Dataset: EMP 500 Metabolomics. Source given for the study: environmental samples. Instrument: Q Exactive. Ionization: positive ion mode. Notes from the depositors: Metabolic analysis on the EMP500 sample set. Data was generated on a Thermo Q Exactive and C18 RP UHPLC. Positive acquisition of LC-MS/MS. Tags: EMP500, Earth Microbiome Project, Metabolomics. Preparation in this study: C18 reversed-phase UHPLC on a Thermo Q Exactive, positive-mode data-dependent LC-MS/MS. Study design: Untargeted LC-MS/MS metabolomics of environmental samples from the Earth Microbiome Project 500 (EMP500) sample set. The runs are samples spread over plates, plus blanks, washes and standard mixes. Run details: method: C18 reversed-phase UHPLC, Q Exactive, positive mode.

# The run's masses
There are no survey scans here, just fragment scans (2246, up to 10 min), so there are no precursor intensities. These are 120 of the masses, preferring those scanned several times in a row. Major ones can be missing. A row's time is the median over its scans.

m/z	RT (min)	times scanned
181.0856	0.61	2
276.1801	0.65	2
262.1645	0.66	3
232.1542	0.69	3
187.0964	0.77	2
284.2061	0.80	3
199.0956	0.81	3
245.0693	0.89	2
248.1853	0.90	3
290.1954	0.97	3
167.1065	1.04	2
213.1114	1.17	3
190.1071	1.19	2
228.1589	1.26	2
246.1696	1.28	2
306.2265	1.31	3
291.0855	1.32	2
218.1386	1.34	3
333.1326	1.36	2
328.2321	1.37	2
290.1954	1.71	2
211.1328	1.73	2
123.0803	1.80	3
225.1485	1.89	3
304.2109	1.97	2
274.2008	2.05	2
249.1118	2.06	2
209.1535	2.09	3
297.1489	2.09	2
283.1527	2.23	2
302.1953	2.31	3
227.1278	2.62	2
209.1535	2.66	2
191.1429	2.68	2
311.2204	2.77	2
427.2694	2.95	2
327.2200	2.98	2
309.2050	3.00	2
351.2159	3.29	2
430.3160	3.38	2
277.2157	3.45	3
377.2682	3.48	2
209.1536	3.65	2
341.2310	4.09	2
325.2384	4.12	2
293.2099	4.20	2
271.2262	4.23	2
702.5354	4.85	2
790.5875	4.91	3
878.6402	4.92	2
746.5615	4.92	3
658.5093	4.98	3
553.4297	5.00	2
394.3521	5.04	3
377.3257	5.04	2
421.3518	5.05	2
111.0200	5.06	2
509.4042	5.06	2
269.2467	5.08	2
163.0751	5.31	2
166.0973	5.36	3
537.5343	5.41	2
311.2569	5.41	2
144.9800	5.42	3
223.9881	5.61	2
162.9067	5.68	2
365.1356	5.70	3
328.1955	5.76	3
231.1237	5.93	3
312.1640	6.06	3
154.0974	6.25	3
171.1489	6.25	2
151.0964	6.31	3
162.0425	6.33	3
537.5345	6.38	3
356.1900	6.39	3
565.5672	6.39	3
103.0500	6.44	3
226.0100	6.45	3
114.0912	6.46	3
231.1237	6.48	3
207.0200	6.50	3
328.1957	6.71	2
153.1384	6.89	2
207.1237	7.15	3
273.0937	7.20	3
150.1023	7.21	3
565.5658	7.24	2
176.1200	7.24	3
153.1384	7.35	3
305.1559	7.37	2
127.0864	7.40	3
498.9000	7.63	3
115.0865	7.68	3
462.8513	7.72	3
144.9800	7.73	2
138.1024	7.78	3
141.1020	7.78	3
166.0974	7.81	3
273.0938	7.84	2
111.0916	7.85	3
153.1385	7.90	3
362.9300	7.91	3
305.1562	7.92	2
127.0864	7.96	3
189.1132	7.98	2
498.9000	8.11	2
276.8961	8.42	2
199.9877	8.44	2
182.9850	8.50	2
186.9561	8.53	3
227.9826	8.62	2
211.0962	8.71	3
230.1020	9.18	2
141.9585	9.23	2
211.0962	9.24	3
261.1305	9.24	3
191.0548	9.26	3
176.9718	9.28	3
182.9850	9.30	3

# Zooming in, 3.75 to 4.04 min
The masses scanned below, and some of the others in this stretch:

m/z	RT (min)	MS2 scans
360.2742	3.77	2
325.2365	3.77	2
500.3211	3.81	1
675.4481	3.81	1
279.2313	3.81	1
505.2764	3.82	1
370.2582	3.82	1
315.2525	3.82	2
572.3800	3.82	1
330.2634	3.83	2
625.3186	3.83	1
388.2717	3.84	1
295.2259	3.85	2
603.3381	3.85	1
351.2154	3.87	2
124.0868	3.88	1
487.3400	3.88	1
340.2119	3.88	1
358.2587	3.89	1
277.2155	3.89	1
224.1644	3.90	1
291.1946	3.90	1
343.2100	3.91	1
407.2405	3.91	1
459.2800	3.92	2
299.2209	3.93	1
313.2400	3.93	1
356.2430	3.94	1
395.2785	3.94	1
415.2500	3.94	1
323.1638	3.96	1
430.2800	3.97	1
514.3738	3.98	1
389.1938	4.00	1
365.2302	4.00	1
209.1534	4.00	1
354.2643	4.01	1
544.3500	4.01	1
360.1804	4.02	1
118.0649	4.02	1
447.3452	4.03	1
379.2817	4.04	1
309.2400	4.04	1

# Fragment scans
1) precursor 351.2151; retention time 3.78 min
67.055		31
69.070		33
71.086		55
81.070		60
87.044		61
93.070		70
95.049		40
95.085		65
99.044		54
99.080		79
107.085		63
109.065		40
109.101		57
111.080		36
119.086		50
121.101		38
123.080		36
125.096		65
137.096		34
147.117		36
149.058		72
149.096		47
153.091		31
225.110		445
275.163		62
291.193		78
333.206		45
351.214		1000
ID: Ion formula C20H31O5+; adduct and structure open. This scan alone may not settle the call.
Peak assignments: 67.055 C5H7+; 69.070 C5H9+; 71.086 C5H11+; 81.070 C6H9+; 87.044 C4H7O2+; 93.070 C7H9+; 95.049 C6H7O+; 95.085 C7H11+; 99.044 C5H7O2+; 99.080 C6H11O+; 107.085 C8H11+; 109.065 C7H9O+; 109.101 C8H13+; 111.080 C7H11O+; 119.086 C9H11+; 121.101 C9H13+; 123.080 C8H11O+; 125.096 C8H13O+; 137.096 C9H13O+; 147.117 C11H15+; 149.096 C10H13O+; 153.091 C9H13O2+; 275.163 C17H23O3+ (C3H8O2 lost); 333.206 C20H29O4+ (H2O lost); 351.214 C20H31O5+ precursor

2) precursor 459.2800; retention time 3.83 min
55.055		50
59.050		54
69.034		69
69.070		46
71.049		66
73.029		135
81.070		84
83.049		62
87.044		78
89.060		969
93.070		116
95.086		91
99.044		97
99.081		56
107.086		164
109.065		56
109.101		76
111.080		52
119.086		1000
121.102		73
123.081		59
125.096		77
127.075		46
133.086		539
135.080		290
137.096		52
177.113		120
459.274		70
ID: Tentatively decaethylene glycol, OCCOCCOCCOCCOCCOCCOCCOCCOCCOCCO (C20H42O11, [M+H]+). This scan alone may not settle the call.
Candidates for C20H42O11 [M+H]+, with the chance of each: decaethylene glycol, OCCOCCOCCOCCOCCOCCOCCOCCOCCOCCO: 0.63; something else: 0.37
Peak assignments: 55.055 C4H7+; 59.050 C3H7O+; 69.034 C4H5O+; 69.070 C5H9+; 71.049 C4H7O+; 73.029 C3H5O2+; 81.070 C6H9+; 83.049 C5H7O+; 87.044 C4H7O2+; 89.060 C4H9O2+; 93.070 C7H9+; 95.086 C7H11+; 99.044 C5H7O2+; 99.081 C6H11O+; 107.086 C8H11+; 109.065 C7H9O+; 109.101 C8H13+; 111.080 C7H11O+; 119.086 C9H11+; 121.102 C9H13+; 123.081 C8H11O+; 125.096 C8H13O+; 127.075 C7H11O2+; 133.086 C6H13O3+; 135.080 C9H11O+; 137.096 C9H13O+; 177.113 C8H17O4+

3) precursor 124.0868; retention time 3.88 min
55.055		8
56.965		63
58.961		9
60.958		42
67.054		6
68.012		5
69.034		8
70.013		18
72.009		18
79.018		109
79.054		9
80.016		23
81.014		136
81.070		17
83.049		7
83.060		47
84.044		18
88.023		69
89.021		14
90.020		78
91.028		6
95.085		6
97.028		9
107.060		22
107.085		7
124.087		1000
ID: Tentative composition C6H10N3+.

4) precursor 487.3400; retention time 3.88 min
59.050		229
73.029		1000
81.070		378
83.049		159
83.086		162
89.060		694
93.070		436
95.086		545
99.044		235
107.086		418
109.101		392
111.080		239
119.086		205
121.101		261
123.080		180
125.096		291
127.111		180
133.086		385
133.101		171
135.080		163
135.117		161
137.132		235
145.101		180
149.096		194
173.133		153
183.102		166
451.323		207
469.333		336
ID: Ion formula C30H47O5+; adduct and structure open.
Peak assignments: 59.050 C3H7O+; 73.029 C3H5O2+; 81.070 C6H9+; 83.049 C5H7O+; 83.086 C6H11+; 93.070 C7H9+; 95.086 C7H11+; 99.044 C5H7O2+; 107.086 C8H11+; 109.101 C8H13+; 111.080 C7H11O+; 119.086 C9H11+; 121.101 C9H13+; 123.080 C8H11O+; 125.096 C8H13O+; 127.111 C8H15O+; 133.101 C10H13+; 135.080 C9H11O+; 135.117 C10H15+; 137.132 C10H17+; 145.101 C11H13+; 149.096 C10H13O+; 173.133 C13H17+; 183.102 C10H15O3+; 451.323 C30H43O3+ (2 H2O lost); 469.333 C30H45O4+ (H2O lost)

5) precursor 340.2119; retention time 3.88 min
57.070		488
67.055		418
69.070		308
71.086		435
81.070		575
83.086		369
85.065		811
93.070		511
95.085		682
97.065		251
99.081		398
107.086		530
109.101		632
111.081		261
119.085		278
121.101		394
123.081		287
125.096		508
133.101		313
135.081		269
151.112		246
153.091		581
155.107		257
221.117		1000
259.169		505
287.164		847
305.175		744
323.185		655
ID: C18H30NO5+; most likely C18H26O5 as [M+NH4]+. No structure assigned.
Peak assignments: 57.070 C4H9+; 67.055 C5H7+; 69.070 C5H9+; 71.086 C5H11+; 81.070 C6H9+; 83.086 C6H11+; 85.065 C5H9O+; 93.070 C7H9+; 95.085 C7H11+; 97.065 C6H9O+; 99.081 C6H11O+; 107.086 C8H11+; 109.101 C8H13+; 111.081 C7H11O+; 119.085 C9H11+; 121.101 C9H13+; 123.081 C8H11O+; 125.096 C8H13O+; 133.101 C10H13+; 135.081 C9H11O+; 151.112 C10H15O+; 153.091 C9H13O2+; 155.107 C9H15O2+; 221.117 C13H17O3+; 259.169 C17H23O2+; 287.164 C18H23O3+ (2 H2O + NH3 lost); 305.175 C18H25O4+ (H2O + NH3 lost); 323.185 C18H27O5+ (NH3 lost)

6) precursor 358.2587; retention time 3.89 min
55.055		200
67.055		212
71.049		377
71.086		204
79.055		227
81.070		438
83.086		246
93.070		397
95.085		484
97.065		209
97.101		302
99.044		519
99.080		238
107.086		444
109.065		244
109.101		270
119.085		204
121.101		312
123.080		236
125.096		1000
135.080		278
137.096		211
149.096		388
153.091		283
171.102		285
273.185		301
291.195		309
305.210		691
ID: C19H36NO5+; most likely C19H32O5 as [M+NH4]+. No structure assigned.
Peak assignments: 55.055 C4H7+; 67.055 C5H7+; 71.049 C4H7O+; 71.086 C5H11+; 79.055 C6H7+; 81.070 C6H9+; 83.086 C6H11+; 93.070 C7H9+; 95.085 C7H11+; 97.065 C6H9O+; 97.101 C7H13+; 99.044 C5H7O2+; 99.080 C6H11O+; 107.086 C8H11+; 109.065 C7H9O+; 109.101 C8H13+; 119.085 C9H11+; 121.101 C9H13+; 123.080 C8H11O+; 125.096 C8H13O+; 135.080 C9H11O+; 137.096 C9H13O+; 149.096 C10H13O+; 153.091 C9H13O2+; 171.102 C9H15O3+; 273.185 C18H25O2+; 291.195 C18H27O3+; 305.210 C19H29O3+ (2 H2O + NH3 lost)

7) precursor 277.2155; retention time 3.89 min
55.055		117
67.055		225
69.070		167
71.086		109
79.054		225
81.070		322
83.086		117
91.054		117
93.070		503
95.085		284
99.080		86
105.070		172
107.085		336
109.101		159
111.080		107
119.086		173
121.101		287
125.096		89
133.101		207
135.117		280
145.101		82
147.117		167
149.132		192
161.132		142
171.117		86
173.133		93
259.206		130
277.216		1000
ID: Ion formula C18H29O2+; adduct and structure open.
Peak assignments: 55.055 C4H7+; 67.055 C5H7+; 69.070 C5H9+; 71.086 C5H11+; 79.054 C6H7+; 81.070 C6H9+; 83.086 C6H11+; 91.054 C7H7+; 93.070 C7H9+; 95.085 C7H11+; 99.080 C6H11O+; 105.070 C8H9+; 107.085 C8H11+; 109.101 C8H13+; 111.080 C7H11O+; 119.086 C9H11+; 121.101 C9H13+; 125.096 C8H13O+; 133.101 C10H13+; 135.117 C10H15+; 145.101 C11H13+; 147.117 C11H15+; 149.132 C11H17+; 161.132 C12H17+; 173.133 C13H17+; 259.206 C18H27O+ (H2O lost); 277.216 C18H29O2+ precursor

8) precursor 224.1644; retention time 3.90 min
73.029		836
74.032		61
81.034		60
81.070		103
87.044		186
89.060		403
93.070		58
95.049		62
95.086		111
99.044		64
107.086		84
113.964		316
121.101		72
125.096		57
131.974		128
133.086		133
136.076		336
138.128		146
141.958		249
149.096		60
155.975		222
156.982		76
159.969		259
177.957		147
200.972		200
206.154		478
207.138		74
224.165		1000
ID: Ion formula C13H22NO2+; adduct and structure open.
Peak assignments: 73.029 C3H5O2+; 81.034 C5H5O+; 81.070 C6H9+; 87.044 C4H7O2+; 93.070 C7H9+; 95.049 C6H7O+; 95.086 C7H11+; 99.044 C5H7O2+; 107.086 C8H11+; 121.101 C9H13+; 125.096 C8H13O+ (C5H9NO lost); 136.076 C8H10NO+ (C5H12O lost); 138.128 C9H16N+ (C4H6O2 lost); 149.096 C10H13O+ (C3H9NO lost); 206.154 C13H20NO+ (H2O lost); 207.138 C13H19O2+ (NH3 lost); 224.165 C13H22NO2+ precursor

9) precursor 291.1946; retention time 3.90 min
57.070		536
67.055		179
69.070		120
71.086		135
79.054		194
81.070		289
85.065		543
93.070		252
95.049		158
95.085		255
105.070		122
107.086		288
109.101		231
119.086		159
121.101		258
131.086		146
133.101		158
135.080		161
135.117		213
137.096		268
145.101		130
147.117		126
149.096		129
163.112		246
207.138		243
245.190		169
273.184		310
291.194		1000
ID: Ion formula C18H27O3+; adduct and structure open.
Peak assignments: 57.070 C4H9+; 67.055 C5H7+; 69.070 C5H9+; 71.086 C5H11+; 79.054 C6H7+; 81.070 C6H9+; 85.065 C5H9O+; 93.070 C7H9+; 95.049 C6H7O+; 95.085 C7H11+; 105.070 C8H9+; 107.086 C8H11+; 109.101 C8H13+; 119.086 C9H11+; 121.101 C9H13+; 131.086 C10H11+; 133.101 C10H13+; 135.080 C9H11O+; 135.117 C10H15+; 137.096 C9H13O+; 145.101 C11H13+; 147.117 C11H15+; 149.096 C10H13O+; 163.112 C11H15O+; 207.138 C13H19O2+ (C5H8O lost); 245.190 C17H25O+ (CH2O2 lost); 273.184 C18H25O2+ (H2O lost); 291.194 C18H27O3+ precursor

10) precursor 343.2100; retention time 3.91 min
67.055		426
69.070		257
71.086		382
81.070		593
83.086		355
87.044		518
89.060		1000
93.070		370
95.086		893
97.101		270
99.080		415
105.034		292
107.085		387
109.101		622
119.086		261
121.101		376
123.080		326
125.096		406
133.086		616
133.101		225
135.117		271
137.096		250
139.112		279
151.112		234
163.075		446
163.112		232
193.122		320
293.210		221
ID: C18H31O6+; most likely C18H30O6 as [M+H]+. No structure assigned.
Peak assignments: 67.055 C5H7+; 69.070 C5H9+; 71.086 C5H11+; 81.070 C6H9+; 83.086 C6H11+; 87.044 C4H7O2+; 89.060 C4H9O2+; 93.070 C7H9+; 95.086 C7H11+; 97.101 C7H13+; 99.080 C6H11O+; 105.034 C7H5O+; 107.085 C8H11+; 109.101 C8H13+; 119.086 C9H11+; 121.101 C9H13+; 123.080 C8H11O+; 125.096 C8H13O+; 133.086 C6H13O3+; 133.101 C10H13+; 135.117 C10H15+; 137.096 C9H13O+; 139.112 C9H15O+; 151.112 C10H15O+; 163.075 C10H11O2+; 163.112 C11H15O+; 193.122 C12H17O2+

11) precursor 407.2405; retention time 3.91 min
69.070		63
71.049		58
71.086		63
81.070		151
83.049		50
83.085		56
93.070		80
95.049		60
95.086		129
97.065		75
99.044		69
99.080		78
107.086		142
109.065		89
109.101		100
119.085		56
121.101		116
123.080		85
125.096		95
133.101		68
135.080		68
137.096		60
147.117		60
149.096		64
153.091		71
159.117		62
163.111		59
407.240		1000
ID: Tentative composition C21H36NaO6+. This scan alone may not settle the call.
Candidates for C21H36O6 [M+Na]+, with the chance of each: CCCCCC(=O)OC1C=C(CO)C(O)(CO)C2(C)C(O)CCC(C)(C)C12: 0.14; something else: 0.86
Peak assignments: 69.070 C5H9+; 71.049 C4H7O+; 71.086 C5H11+; 81.070 C6H9+; 83.049 C5H7O+; 83.085 C6H11+; 93.070 C7H9+; 95.049 C6H7O+; 95.086 C7H11+; 97.065 C6H9O+; 99.044 C5H7O2+; 99.080 C6H11O+; 107.086 C8H11+; 109.065 C7H9O+; 109.101 C8H13+; 119.085 C9H11+; 121.101 C9H13+; 123.080 C8H11O+; 125.096 C8H13O+; 133.101 C10H13+; 135.080 C9H11O+; 137.096 C9H13O+; 147.117 C11H15+; 149.096 C10H13O+; 153.091 C9H13O2+; 159.117 C12H15+; 163.111 C11H15O+; 407.240 C21H36NaO6+ precursor

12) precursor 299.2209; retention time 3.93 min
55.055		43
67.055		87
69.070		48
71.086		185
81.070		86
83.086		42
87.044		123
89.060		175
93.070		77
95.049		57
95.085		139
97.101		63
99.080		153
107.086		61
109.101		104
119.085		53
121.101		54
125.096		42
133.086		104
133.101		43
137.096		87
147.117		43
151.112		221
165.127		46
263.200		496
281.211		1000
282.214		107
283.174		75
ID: C17H31O4+; most likely C17H30O4 as [M+H]+. No structure assigned.
Peak assignments: 55.055 C4H7+; 67.055 C5H7+; 69.070 C5H9+; 71.086 C5H11+; 81.070 C6H9+; 83.086 C6H11+; 87.044 C4H7O2+; 93.070 C7H9+; 95.049 C6H7O+; 95.085 C7H11+; 97.101 C7H13+; 99.080 C6H11O+; 107.086 C8H11+; 109.101 C8H13+; 119.085 C9H11+; 121.101 C9H13+; 125.096 C8H13O+; 133.101 C10H13+; 137.096 C9H13O+; 147.117 C11H15+; 151.112 C10H15O+; 165.127 C11H17O+; 263.200 C17H27O2+ (2 H2O lost); 281.211 C17H29O3+ (H2O lost)

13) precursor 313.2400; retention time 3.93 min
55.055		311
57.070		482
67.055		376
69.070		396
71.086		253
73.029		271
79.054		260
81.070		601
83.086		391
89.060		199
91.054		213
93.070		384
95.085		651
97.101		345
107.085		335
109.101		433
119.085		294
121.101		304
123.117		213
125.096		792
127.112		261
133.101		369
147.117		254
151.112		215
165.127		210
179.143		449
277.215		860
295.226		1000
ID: Low-mass fragments fit 123.117 C9H15+, 121.101 C9H13+, 109.101 C8H13+, 107.085 C8H11+, 97.101 C7H13+, 95.085 C7H11+, 93.070 C7H9+, 91.054 C7H7+, 89.060 C4H9O2+, 83.086 C6H11+, 81.070 C6H9+, 79.054 C6H7+, 73.029 C3H5O2+, 71.086 C5H11+, 69.070 C5H9+, 67.055 C5H7+, 57.070 C4H9+, 55.055 C4H7+. Possible markers: 91.054 (benzyl or tropylium), 89.060 (polyethylene glycol unit). Formula: undetermined. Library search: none.

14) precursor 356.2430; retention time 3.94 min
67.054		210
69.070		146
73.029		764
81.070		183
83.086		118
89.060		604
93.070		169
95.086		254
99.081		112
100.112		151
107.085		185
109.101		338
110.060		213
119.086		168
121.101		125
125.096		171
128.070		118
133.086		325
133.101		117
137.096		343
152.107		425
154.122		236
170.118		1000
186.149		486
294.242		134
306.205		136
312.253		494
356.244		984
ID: C19H34NO5+; most likely C19H33NO5 as [M+H]+. No structure assigned.
Peak assignments: 67.054 C5H7+; 69.070 C5H9+; 73.029 C3H5O2+; 81.070 C6H9+; 83.086 C6H11+; 93.070 C7H9+; 95.086 C7H11+; 99.081 C6H11O+; 100.112 C6H14N+; 107.085 C8H11+; 109.101 C8H13+; 110.060 C6H8NO+; 119.086 C9H11+; 121.101 C9H13+; 125.096 C8H13O+; 128.070 C6H10NO2+; 133.101 C10H13+; 137.096 C9H13O+; 152.107 C9H14NO+; 154.122 C9H16NO+; 170.118 C9H16NO2+; 186.149 C10H20NO2+; 294.242 C18H32NO2+ (CH2O3 lost); 306.205 C18H28NO3+; 312.253 C18H34NO3+ (CO2 lost); 356.244 C19H34NO5+ precursor

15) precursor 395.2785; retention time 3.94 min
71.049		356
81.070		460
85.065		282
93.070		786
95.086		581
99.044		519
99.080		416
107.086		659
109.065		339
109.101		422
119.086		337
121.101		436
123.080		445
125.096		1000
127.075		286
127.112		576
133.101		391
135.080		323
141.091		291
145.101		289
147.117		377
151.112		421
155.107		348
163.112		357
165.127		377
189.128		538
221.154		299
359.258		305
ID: Ion formula C23H39O5+; adduct and structure open.
Peak assignments: 71.049 C4H7O+; 81.070 C6H9+; 85.065 C5H9O+; 93.070 C7H9+; 95.086 C7H11+; 99.044 C5H7O2+; 99.080 C6H11O+; 107.086 C8H11+; 109.065 C7H9O+; 109.101 C8H13+; 119.086 C9H11+; 121.101 C9H13+; 123.080 C8H11O+; 125.096 C8H13O+; 127.075 C7H11O2+; 127.112 C8H15O+; 133.101 C10H13+; 135.080 C9H11O+; 141.091 C8H13O2+; 145.101 C11H13+; 147.117 C11H15+; 151.112 C10H15O+; 155.107 C9H15O2+; 163.112 C11H15O+; 165.127 C11H17O+; 189.128 C13H17O+; 221.154 C14H21O2+; 359.258 C23H35O3+ (2 H2O lost)

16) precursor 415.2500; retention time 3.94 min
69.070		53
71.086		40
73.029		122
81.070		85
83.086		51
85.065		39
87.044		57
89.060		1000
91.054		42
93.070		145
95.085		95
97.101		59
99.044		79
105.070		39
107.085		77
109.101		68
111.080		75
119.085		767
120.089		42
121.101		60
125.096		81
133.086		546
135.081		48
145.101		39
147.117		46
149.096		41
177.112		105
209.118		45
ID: Tentative composition C25H35O5+. This scan alone may not settle the call.
Peak assignments: 69.070 C5H9+; 71.086 C5H11+; 73.029 C3H5O2+; 81.070 C6H9+; 83.086 C6H11+; 87.044 C4H7O2+; 91.054 C7H7+; 93.070 C7H9+; 95.085 C7H11+; 97.101 C7H13+; 99.044 C5H7O2+; 107.085 C8H11+; 109.101 C8H13+; 111.080 C7H11O+; 119.085 C9H11+; 121.101 C9H13+; 125.096 C8H13O+; 135.081 C9H11O+; 147.117 C11H15+; 149.096 C10H13O+; 209.118 C12H17O3+

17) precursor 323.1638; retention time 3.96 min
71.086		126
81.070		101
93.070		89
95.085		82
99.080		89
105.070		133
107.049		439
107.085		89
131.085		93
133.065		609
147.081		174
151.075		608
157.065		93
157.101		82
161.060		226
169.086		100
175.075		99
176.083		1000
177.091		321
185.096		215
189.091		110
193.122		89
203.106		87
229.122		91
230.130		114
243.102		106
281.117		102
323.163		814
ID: Precursor loses C3H6 to 281.117. Tentative formulas, best first: C21H23O3+, score 0.88. Assuming C21H23O3+: fragments: 281.117 C18H17O3+, 243.102 C15H15O3+, 229.122 C15H17O2+, 203.106 C13H15O2+, 193.122 C12H17O2+, 189.091 C12H13O2+, 185.096 C13H13O+, 177.091 C11H13O2+, 175.075 C11H11O2+, 169.086 C9H13O3+, 161.060 C10H9O2+, 157.101 C12H13+, 157.065 C11H9O+, 151.075 C9H11O2+, 147.081 C10H11O+, 133.065 C9H9O+, 131.085 C10H11+, 107.085 C8H11+, 107.049 C7H7O+, 105.070 C8H9+, 99.080 C6H11O+, 95.085 C7H11+, 93.070 C7H9+, 81.070 C6H9+, 71.086 C5H11+. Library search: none.

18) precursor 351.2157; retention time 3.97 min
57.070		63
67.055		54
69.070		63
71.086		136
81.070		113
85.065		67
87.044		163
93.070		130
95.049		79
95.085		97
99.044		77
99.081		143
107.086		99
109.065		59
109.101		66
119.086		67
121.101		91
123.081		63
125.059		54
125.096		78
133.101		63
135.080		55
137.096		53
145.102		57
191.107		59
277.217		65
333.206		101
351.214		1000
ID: Tentative composition C18H32NaO5+. This scan alone may not settle the call.
Peak assignments: 57.070 C4H9+; 67.055 C5H7+; 69.070 C5H9+; 71.086 C5H11+; 81.070 C6H9+; 85.065 C5H9O+; 87.044 C4H7O2+; 93.070 C7H9+; 95.049 C6H7O+; 95.085 C7H11+; 99.044 C5H7O2+; 99.081 C6H11O+; 107.086 C8H11+; 109.065 C7H9O+; 109.101 C8H13+; 119.086 C9H11+; 121.101 C9H13+; 123.081 C8H11O+; 125.059 C7H9O2+; 125.096 C8H13O+; 133.101 C10H13+; 135.080 C9H11O+; 137.096 C9H13O+; 145.102 C11H13+; 191.107 C12H15O2+; 277.217 C18H29O2+; 351.214 C18H32NaO5+ precursor

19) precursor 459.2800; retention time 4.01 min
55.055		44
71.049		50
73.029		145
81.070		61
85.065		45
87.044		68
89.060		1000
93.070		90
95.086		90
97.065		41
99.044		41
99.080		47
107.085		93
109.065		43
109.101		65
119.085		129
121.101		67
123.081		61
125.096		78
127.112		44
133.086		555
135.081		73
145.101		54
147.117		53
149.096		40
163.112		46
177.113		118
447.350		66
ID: Tentatively decaethylene glycol, OCCOCCOCCOCCOCCOCCOCCOCCOCCOCCO (C20H42O11, [M+H]+).
Candidates for C20H42O11 [M+H]+, with the chance of each: decaethylene glycol, OCCOCCOCCOCCOCCOCCOCCOCCOCCOCCO: 0.60; something else: 0.40
Peak assignments: 55.055 C4H7+; 71.049 C4H7O+; 73.029 C3H5O2+; 81.070 C6H9+; 85.065 C5H9O+; 87.044 C4H7O2+; 89.060 C4H9O2+; 93.070 C7H9+; 95.086 C7H11+; 97.065 C6H9O+; 99.044 C5H7O2+; 99.080 C6H11O+; 107.085 C8H11+; 109.065 C7H9O+; 109.101 C8H13+; 119.085 C9H11+; 121.101 C9H13+; 123.081 C8H11O+; 125.096 C8H13O+; 127.112 C8H15O+; 133.086 C6H13O3+; 135.081 C9H11O+; 145.101 C11H13+; 147.117 C11H15+; 163.112 C11H15O+; 177.113 C8H17O4+

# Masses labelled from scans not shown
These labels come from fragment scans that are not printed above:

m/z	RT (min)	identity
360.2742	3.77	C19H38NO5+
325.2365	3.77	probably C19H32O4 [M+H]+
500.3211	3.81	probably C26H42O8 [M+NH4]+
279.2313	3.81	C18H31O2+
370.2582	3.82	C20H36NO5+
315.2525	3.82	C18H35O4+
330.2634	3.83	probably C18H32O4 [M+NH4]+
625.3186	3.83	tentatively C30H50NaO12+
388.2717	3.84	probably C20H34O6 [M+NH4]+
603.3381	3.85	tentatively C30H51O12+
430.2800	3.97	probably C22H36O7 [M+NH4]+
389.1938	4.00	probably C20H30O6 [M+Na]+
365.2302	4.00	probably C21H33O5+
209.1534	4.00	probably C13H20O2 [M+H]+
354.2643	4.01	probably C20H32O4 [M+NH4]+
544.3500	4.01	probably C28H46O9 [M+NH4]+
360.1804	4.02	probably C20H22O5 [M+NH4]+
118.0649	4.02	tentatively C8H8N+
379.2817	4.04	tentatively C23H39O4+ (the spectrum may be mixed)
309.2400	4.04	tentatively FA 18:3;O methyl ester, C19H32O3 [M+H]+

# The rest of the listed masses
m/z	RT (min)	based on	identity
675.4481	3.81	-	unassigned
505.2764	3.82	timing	probably [M+Na]+ of the molecule that gives 500.3211 (C26H42O8)
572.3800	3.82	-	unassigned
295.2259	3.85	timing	probably [M+H-H2O]+ of the molecule that gives 330.2634 (C18H32O4)
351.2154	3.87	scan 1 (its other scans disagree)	probably C20H31O5+
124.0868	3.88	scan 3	tentatively C6H10N3+
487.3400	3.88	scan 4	C30H47O5+
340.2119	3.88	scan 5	probably C18H26O5 [M+NH4]+
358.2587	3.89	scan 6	probably C19H32O5 [M+NH4]+
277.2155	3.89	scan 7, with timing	probably [M+H-2H2O]+ of the molecule that gives 330.2634 (C18H32O4)
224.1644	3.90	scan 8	C13H22NO2+
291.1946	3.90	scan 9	C18H27O3+
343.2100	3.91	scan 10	probably C18H30O6 [M+H]+
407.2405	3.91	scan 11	tentatively C21H36NaO6+
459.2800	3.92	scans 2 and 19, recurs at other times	tentatively decaethylene glycol, C20H42O11 [M+H]+, usually a lab contaminant (perhaps background, or a peak's tail)
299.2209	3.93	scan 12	probably C17H30O4 [M+H]+
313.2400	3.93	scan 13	unassigned
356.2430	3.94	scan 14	probably C19H33NO5 [M+H]+
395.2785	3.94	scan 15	C23H39O5+
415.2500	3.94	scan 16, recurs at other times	tentatively C25H35O5+ (perhaps background, or a peak's tail)
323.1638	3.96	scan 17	unassigned
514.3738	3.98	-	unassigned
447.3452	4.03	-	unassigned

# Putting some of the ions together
- At 3.81 min, 2 masses probably come from one molecule, C26H42O8: 500.3211 [M+NH4]+ and 505.2764 [M+Na]+.
- At 3.83 min, 3 masses probably come from one molecule, C18H32O4: 330.2634 [M+NH4]+, 295.2259 [M+H-H2O]+ and 277.2155 [M+H-2H2O]+.